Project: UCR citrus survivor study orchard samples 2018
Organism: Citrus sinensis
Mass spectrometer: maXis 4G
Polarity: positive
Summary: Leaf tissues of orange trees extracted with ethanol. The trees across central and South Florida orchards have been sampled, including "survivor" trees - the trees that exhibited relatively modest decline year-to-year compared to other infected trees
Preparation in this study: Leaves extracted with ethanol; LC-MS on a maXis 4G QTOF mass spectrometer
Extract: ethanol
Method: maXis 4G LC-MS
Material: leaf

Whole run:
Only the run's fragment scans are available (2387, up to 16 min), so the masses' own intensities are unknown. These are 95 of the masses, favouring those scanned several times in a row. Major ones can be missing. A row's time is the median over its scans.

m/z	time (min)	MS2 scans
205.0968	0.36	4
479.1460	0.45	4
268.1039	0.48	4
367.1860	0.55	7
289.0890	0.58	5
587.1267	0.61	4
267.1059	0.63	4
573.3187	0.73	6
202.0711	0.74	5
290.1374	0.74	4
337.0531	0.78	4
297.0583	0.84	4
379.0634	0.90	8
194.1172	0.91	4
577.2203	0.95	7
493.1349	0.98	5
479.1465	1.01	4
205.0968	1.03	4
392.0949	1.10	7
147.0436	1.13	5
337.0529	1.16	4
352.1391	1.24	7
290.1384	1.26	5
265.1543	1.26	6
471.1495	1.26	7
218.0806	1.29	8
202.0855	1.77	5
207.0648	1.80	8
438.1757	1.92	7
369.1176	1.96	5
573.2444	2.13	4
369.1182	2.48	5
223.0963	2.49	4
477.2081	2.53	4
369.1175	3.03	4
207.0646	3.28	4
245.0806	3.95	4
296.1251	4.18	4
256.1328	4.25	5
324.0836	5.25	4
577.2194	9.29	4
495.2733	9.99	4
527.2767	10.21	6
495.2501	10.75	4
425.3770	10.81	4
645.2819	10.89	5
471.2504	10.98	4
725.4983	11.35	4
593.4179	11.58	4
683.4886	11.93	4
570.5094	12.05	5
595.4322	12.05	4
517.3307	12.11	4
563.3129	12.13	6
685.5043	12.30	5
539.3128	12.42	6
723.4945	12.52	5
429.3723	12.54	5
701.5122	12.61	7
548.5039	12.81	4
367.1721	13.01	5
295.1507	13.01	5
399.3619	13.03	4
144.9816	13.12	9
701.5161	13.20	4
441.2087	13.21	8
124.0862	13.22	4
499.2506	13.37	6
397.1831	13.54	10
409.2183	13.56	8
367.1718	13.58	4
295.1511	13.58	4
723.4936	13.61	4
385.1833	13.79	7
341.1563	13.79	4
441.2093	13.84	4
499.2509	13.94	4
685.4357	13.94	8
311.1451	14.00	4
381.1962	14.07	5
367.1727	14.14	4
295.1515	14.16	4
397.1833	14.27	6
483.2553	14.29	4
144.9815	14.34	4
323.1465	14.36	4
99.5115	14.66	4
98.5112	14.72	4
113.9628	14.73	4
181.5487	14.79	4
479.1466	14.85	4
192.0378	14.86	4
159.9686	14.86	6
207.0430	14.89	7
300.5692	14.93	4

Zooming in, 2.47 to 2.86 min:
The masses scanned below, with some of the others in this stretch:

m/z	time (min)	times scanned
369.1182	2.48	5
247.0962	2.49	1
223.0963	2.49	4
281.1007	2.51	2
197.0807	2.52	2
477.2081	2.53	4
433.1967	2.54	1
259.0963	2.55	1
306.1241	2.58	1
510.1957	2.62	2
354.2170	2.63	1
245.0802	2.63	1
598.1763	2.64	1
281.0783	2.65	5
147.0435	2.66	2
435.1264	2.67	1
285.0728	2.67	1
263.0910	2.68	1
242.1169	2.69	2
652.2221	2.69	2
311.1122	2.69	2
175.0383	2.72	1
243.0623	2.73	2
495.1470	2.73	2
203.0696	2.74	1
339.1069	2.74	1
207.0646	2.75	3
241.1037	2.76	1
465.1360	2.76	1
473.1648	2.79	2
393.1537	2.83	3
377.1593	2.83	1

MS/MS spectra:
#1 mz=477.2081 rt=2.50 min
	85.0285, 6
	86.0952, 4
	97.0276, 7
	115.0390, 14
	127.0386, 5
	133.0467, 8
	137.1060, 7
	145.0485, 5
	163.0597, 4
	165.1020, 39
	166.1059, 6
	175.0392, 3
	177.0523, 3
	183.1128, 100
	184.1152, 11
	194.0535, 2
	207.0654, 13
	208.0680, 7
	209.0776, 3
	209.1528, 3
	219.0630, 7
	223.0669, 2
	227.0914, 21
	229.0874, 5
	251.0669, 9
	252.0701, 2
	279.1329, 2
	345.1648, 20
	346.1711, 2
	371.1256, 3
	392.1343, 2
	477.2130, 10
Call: Neutral losses: C5H8O4 to 345.1648. By mass alone: 127.0386 C6H7O3+, 97.0276 C5H5O2+, 85.0285 C4H5O2+. No confident formula. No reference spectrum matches.

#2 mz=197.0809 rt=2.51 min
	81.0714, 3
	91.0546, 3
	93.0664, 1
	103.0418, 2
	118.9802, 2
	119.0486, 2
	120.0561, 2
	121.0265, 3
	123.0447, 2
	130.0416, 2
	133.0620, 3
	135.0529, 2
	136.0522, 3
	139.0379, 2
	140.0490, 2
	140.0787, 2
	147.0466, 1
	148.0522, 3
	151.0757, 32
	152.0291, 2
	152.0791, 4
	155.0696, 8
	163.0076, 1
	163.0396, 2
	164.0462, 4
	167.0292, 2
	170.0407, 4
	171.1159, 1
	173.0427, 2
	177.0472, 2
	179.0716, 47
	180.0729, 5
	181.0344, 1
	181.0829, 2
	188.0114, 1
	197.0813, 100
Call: Neutral losses: C2H2O to 155.0696, CH2O2 to 151.0757. By mass alone: 155.0696 C8H11O3+. No confident formula. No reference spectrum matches.

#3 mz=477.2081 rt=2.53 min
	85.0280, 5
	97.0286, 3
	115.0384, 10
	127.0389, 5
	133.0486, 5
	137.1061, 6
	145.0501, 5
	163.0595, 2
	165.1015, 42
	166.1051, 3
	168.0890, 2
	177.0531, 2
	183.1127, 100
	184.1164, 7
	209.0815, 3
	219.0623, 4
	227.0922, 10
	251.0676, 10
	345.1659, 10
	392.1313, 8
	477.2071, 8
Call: By mass alone: 165.1015 C9H13N2O+, 137.1061 C8H13N2+, 115.0384 C5H7O3+, 85.0280 C4H5O2+. No confident formula. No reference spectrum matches.

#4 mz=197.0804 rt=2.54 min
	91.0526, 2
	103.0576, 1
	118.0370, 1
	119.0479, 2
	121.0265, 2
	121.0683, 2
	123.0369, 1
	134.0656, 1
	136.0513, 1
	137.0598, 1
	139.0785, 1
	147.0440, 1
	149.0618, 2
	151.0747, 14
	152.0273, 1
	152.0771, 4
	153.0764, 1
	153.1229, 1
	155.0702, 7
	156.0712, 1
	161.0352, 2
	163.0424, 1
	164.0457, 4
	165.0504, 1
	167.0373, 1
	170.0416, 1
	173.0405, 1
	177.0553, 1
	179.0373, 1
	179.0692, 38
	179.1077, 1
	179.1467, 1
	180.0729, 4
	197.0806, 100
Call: Tentative composition C10H13O4+. May be an in-source fragment.
Peak formulas, by exact mass: 197.0806: C10H13O4+ precursor | 179.0692: C10H11O3+ (H2O lost) | 164.0457: C9H8O3+• | 155.0702: C8H11O3+ (C2H2O lost) | 151.0747: C9H11O2+ (CH2O2 lost) | 119.0479: C8H7O+ (C2H6O3 lost)

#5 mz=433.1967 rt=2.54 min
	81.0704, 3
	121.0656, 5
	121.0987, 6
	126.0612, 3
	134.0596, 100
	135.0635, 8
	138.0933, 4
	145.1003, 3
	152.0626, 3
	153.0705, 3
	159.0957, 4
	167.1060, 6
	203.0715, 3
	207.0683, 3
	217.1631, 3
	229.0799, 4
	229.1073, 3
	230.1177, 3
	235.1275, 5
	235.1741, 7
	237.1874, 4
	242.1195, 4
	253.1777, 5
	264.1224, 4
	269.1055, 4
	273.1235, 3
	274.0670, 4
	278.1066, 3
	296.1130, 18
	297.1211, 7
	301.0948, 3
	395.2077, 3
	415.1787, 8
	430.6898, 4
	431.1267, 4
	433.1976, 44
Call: Likely formula C22H28N2O7 ([M+H]+, ion C22H29N2O7+). Class: Benzene and substituted derivatives. A better scan would help confirm this.
Structure candidates for C22H28N2O7 [M+H]+, most likely first: 16% CNc1ccccc1C(=O)OCC1OC(Oc2ccc(CCN)cc2)C(O)C(O)C1O (in silico) | 84% other
Peak formulas, by exact mass: 433.1976: C22H29N2O7+ precursor | 297.1211: C17H17N2O3+ | 296.1130: C17H16N2O3+• | 269.1055: C19H13N2+ | 264.1224: C14H18NO4+ | 253.1777: C15H25O3+ | 235.1275: C9H19N2O5+ | 167.1060: C10H15O2+ | 134.0596: C8H8NO+

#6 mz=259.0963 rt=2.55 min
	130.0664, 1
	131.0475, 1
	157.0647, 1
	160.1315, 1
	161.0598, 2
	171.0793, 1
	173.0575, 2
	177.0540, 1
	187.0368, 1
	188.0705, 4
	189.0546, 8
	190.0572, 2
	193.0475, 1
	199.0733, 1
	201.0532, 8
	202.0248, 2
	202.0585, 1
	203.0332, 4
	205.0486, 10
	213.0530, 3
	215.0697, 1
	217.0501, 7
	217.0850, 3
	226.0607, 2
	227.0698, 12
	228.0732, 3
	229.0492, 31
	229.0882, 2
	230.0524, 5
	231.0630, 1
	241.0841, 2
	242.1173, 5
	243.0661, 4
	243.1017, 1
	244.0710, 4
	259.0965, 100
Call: Likely formula C15H14O4 ([M+H]+, ion C15H15O4+). Class: Coumarins and derivatives.
Structure candidates for C15H14O4 [M+H]+, most likely first: 24% Xanthoxyletin, COc1c2c(cc3oc(=O)ccc13)OC(C)(C)C=C2 | 7% 5-Methoxyseselin, COc1cc2c(c3oc(=O)ccc13)C=CC(C)(C)O2 | 69% other
Peak formulas, by exact mass: 259.0965: C15H15O4+ precursor | 244.0710: C14H12O4+• | 241.0841: C15H13O3+ (H2O lost) | 229.0492: C13H9O4+ (C2H6 lost) | 227.0698: C14H11O3+ (CH4O lost) | 217.0850: C13H13O3+ (C2H2O lost) | 213.0530: C13H9O3+ (C2H6O lost) | 205.0486: C11H9O4+ (C4H6 lost) | 203.0332: C11H7O4+ (C4H8 lost) | 201.0532: C12H9O3+ (C3H6O lost) | 177.0540: C10H9O3+ (C5H6O lost) | 171.0793: C12H11O+ (C3H4O3 lost) | 161.0598: C10H9O2+ (C5H6O2 lost) | 131.0475: C9H7O+

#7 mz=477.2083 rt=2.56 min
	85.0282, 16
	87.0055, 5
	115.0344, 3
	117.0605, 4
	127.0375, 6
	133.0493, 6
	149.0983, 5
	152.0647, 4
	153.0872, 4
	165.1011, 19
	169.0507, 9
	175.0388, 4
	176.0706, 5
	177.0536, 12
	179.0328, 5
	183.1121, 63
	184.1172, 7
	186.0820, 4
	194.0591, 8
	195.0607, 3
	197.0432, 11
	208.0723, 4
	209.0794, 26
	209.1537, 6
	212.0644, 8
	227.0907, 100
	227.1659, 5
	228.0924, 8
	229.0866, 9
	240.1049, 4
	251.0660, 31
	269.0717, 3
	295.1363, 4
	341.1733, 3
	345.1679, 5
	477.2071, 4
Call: By mass alone: 165.1011 C9H13N2O+, 85.0282 C4H5O2+. No confident formula. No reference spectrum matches.

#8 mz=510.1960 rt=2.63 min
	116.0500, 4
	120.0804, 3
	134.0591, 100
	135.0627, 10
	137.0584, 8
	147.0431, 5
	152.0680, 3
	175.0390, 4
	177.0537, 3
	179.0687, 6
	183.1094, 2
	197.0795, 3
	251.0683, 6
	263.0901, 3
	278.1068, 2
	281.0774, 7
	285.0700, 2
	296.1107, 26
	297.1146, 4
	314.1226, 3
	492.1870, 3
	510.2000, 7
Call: Tentative composition C24H32NO11+.
Peak formulas, by exact mass: 510.2000: C24H32NO11+ precursor | 296.1107: C14H18NO6+ | 251.0683: C16H11O3+ | 179.0687: C10H11O3+ | 147.0431: C9H7O2+ | 137.0584: C8H9O2+ | 134.0591: C8H8NO+

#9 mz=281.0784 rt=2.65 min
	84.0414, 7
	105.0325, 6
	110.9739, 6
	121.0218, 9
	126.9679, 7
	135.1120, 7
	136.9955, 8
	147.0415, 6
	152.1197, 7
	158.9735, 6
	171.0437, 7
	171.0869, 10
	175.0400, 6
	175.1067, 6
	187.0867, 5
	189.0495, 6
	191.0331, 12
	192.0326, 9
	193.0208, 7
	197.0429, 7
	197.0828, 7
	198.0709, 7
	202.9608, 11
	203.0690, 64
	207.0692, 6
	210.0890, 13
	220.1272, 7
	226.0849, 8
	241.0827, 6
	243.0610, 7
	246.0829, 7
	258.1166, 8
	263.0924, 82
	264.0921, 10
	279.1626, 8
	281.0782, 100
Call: Tentative composition C15H14NaO4+. A better scan would help confirm this.

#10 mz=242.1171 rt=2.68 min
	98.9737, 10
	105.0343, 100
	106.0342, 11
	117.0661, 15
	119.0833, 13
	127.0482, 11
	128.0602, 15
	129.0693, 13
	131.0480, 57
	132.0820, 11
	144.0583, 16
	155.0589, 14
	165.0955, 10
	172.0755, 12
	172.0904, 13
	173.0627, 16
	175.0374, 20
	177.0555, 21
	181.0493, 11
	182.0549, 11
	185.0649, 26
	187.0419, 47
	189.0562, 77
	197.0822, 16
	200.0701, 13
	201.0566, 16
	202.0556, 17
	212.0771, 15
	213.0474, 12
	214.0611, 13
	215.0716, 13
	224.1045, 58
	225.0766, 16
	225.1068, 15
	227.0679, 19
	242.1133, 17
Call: Likely formula C15H15NO2 ([M+H]+, ion C15H16NO2+).

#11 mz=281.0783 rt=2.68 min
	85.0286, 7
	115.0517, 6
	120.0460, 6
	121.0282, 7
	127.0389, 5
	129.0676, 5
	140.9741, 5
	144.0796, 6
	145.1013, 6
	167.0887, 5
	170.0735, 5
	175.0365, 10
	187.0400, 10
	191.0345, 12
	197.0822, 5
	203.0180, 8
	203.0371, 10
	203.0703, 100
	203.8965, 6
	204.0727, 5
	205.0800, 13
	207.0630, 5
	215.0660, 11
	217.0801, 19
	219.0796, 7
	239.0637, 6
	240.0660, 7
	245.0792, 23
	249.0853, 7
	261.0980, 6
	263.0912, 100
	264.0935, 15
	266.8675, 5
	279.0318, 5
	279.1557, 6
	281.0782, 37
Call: Tentative composition C15H14NaO4+. A better scan would help confirm this.

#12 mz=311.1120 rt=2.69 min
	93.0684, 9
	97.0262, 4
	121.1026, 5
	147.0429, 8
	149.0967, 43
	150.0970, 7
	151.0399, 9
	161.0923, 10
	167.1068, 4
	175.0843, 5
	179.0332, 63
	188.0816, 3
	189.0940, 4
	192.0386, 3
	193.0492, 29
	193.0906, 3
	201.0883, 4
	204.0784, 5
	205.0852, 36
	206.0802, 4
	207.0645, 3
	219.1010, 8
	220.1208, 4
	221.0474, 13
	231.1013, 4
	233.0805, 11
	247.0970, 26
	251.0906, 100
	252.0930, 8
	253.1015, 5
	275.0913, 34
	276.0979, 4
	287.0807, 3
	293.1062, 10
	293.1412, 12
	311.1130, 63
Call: Neutral losses: 2 H2O to 275.0913, C2H4O2 to 251.0906. No confident formula. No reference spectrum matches.

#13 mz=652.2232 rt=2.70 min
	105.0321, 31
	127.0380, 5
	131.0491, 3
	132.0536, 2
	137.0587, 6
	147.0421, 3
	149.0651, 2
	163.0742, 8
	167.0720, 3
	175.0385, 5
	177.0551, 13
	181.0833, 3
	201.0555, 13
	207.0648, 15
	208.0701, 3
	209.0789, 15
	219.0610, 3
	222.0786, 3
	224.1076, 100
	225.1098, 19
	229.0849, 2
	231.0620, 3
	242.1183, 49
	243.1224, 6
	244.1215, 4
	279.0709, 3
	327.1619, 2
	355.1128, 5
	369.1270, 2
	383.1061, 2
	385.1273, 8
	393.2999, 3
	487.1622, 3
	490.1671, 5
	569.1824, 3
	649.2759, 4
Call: Tentative composition C30H38NO15+.

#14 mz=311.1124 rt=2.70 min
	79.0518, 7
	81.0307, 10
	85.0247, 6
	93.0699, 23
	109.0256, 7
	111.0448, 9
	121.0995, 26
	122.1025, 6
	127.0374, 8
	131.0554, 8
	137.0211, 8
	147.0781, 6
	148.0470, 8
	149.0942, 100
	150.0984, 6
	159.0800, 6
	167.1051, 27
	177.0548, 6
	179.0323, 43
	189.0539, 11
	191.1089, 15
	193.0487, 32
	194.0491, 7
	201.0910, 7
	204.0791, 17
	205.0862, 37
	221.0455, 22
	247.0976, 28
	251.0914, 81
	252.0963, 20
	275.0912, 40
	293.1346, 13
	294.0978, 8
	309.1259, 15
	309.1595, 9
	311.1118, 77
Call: Tentative composition C15H19O7+. A better scan would help confirm this.

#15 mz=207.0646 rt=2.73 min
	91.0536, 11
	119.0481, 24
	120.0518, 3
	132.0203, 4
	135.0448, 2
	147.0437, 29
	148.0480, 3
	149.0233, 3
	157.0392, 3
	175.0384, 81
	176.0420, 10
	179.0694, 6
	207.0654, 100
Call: The ion is C11H11O4+. Class: Cinnamic acids and derivatives.
Peak formulas, by exact mass: 207.0654: C11H11O4+ precursor | 179.0694: C10H11O3+ (CO lost) | 175.0384: C10H7O3+ (CH4O lost) | 147.0437: C9H7O2+ (C2H4O2 lost) | 119.0481: C8H7O+ (C3H4O3 lost) | 91.0536: C7H7+

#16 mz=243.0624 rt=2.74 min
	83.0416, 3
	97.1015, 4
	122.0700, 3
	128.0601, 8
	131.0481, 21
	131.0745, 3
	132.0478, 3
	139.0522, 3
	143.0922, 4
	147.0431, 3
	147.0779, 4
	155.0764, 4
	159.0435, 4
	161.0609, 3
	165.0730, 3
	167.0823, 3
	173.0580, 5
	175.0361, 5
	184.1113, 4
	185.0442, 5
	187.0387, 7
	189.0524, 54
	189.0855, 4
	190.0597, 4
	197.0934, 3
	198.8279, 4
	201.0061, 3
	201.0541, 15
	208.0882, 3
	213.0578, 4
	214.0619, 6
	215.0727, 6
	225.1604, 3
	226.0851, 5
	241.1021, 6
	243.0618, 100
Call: Tentative composition C12H12NaO4+.

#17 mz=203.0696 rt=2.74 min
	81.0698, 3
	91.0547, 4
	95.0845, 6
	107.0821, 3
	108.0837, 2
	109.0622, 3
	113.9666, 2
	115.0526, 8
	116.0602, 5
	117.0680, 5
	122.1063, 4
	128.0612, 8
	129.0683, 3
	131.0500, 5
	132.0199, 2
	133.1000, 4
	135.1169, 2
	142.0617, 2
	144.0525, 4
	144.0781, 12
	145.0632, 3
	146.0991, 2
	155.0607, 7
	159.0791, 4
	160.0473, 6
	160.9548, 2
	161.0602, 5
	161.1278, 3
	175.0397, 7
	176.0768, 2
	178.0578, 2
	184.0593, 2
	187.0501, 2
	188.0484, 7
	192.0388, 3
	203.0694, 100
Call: Tentative composition C12H11O3+.

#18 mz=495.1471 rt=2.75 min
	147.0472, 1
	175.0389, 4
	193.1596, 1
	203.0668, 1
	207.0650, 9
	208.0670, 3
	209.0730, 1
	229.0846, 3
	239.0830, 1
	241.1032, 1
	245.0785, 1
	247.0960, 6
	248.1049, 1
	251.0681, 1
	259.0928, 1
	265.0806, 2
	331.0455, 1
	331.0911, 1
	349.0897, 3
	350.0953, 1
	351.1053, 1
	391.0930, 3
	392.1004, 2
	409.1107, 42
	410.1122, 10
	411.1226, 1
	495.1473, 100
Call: [M+Na]+ of C21H28O12; probably COc1cc(C=CC(=O)OCC2OC(OC(C)(C)C(=O)O)C(O)C(O)C2O)cc(OC)c1O or a near isomer. Class: Cinnamic acids and derivatives.
Peak formulas, by exact mass: 495.1473: C21H28NaO12+ precursor | 409.1107: C19H21O10+ | 349.0897: C17H17O8+ | 247.0960: C14H15O4+ | 229.0846: C14H13O3+ | 207.0650: C11H11O4+ | 175.0389: C10H7O3+

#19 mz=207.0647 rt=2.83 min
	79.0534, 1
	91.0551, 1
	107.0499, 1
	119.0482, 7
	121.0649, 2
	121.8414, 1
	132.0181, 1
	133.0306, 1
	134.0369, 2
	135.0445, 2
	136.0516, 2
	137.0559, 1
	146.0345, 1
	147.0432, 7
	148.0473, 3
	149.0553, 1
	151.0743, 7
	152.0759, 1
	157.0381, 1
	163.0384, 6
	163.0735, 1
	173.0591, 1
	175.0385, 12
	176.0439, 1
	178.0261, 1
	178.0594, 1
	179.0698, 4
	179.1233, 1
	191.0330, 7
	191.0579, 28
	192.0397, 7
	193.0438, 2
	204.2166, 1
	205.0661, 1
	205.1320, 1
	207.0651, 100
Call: The ion is C11H11O4+.
Peak formulas, by exact mass: 207.0651: C11H11O4+ precursor | 192.0397: C10H8O4+• | 191.0330: C10H7O4+ (CH4 lost) | 179.0698: C10H11O3+ (CO lost) | 175.0385: C10H7O3+ (CH4O lost) | 163.0384: C9H7O3+ (C2H4O lost) | 151.0743: C9H11O2+ (C2O2 lost) | 147.0432: C9H7O2+ (C2H4O2 lost) | 121.0649: C8H9O+ (C3H2O3 lost) | 119.0482: C8H7O+ (C3H4O3 lost) | 79.0534: C6H7+

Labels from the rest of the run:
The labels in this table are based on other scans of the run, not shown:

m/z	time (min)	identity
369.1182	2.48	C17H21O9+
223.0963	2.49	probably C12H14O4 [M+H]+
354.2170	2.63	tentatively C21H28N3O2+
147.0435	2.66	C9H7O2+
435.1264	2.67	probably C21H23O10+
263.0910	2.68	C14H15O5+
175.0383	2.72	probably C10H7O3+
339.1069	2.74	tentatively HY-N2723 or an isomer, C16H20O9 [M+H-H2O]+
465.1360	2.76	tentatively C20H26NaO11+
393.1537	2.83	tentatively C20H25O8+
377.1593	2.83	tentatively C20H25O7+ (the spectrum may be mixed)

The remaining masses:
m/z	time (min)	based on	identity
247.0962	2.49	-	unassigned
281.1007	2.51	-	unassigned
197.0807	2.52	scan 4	tentatively C10H13O4+
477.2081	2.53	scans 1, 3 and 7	unassigned
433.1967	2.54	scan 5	probably C22H28N2O7 [M+H]+
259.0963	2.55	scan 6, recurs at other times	probably C15H14O4 [M+H]+ (perhaps background, or a peak's tail)
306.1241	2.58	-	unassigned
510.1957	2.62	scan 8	tentatively C24H32NO11+
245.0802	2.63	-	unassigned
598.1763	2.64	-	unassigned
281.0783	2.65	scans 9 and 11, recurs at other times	tentatively C15H14NaO4+ (perhaps background, or a peak's tail)
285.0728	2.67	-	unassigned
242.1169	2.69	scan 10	probably C15H15NO2 [M+H]+
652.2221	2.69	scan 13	tentatively C30H38NO15+
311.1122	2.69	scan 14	tentatively C15H19O7+
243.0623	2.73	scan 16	tentatively C12H12NaO4+
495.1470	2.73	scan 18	likely COc1cc(C=CC(=O)OCC2OC(OC(C)(C)C(=O)O)C(O)C(O)C2O)cc(OC)c1O or an isomer, C21H28O12 [M+Na]+
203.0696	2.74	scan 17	tentatively C12H11O3+
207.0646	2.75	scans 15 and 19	C11H11O4+
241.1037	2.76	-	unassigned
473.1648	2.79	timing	probably [M+H]+ of the molecule that gives 495.1470 (C21H28O12)

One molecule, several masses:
- At 2.73 min, 2 masses probably come from one molecule, likely COc1cc(C=CC(=O)OCC2OC(OC(C)(C)C(=O)O)C(O)C(O)C2O)cc(OC)c1O or an isomer (C21H28O12): 495.1470 [M+Na]+ and 473.1648 [M+H]+.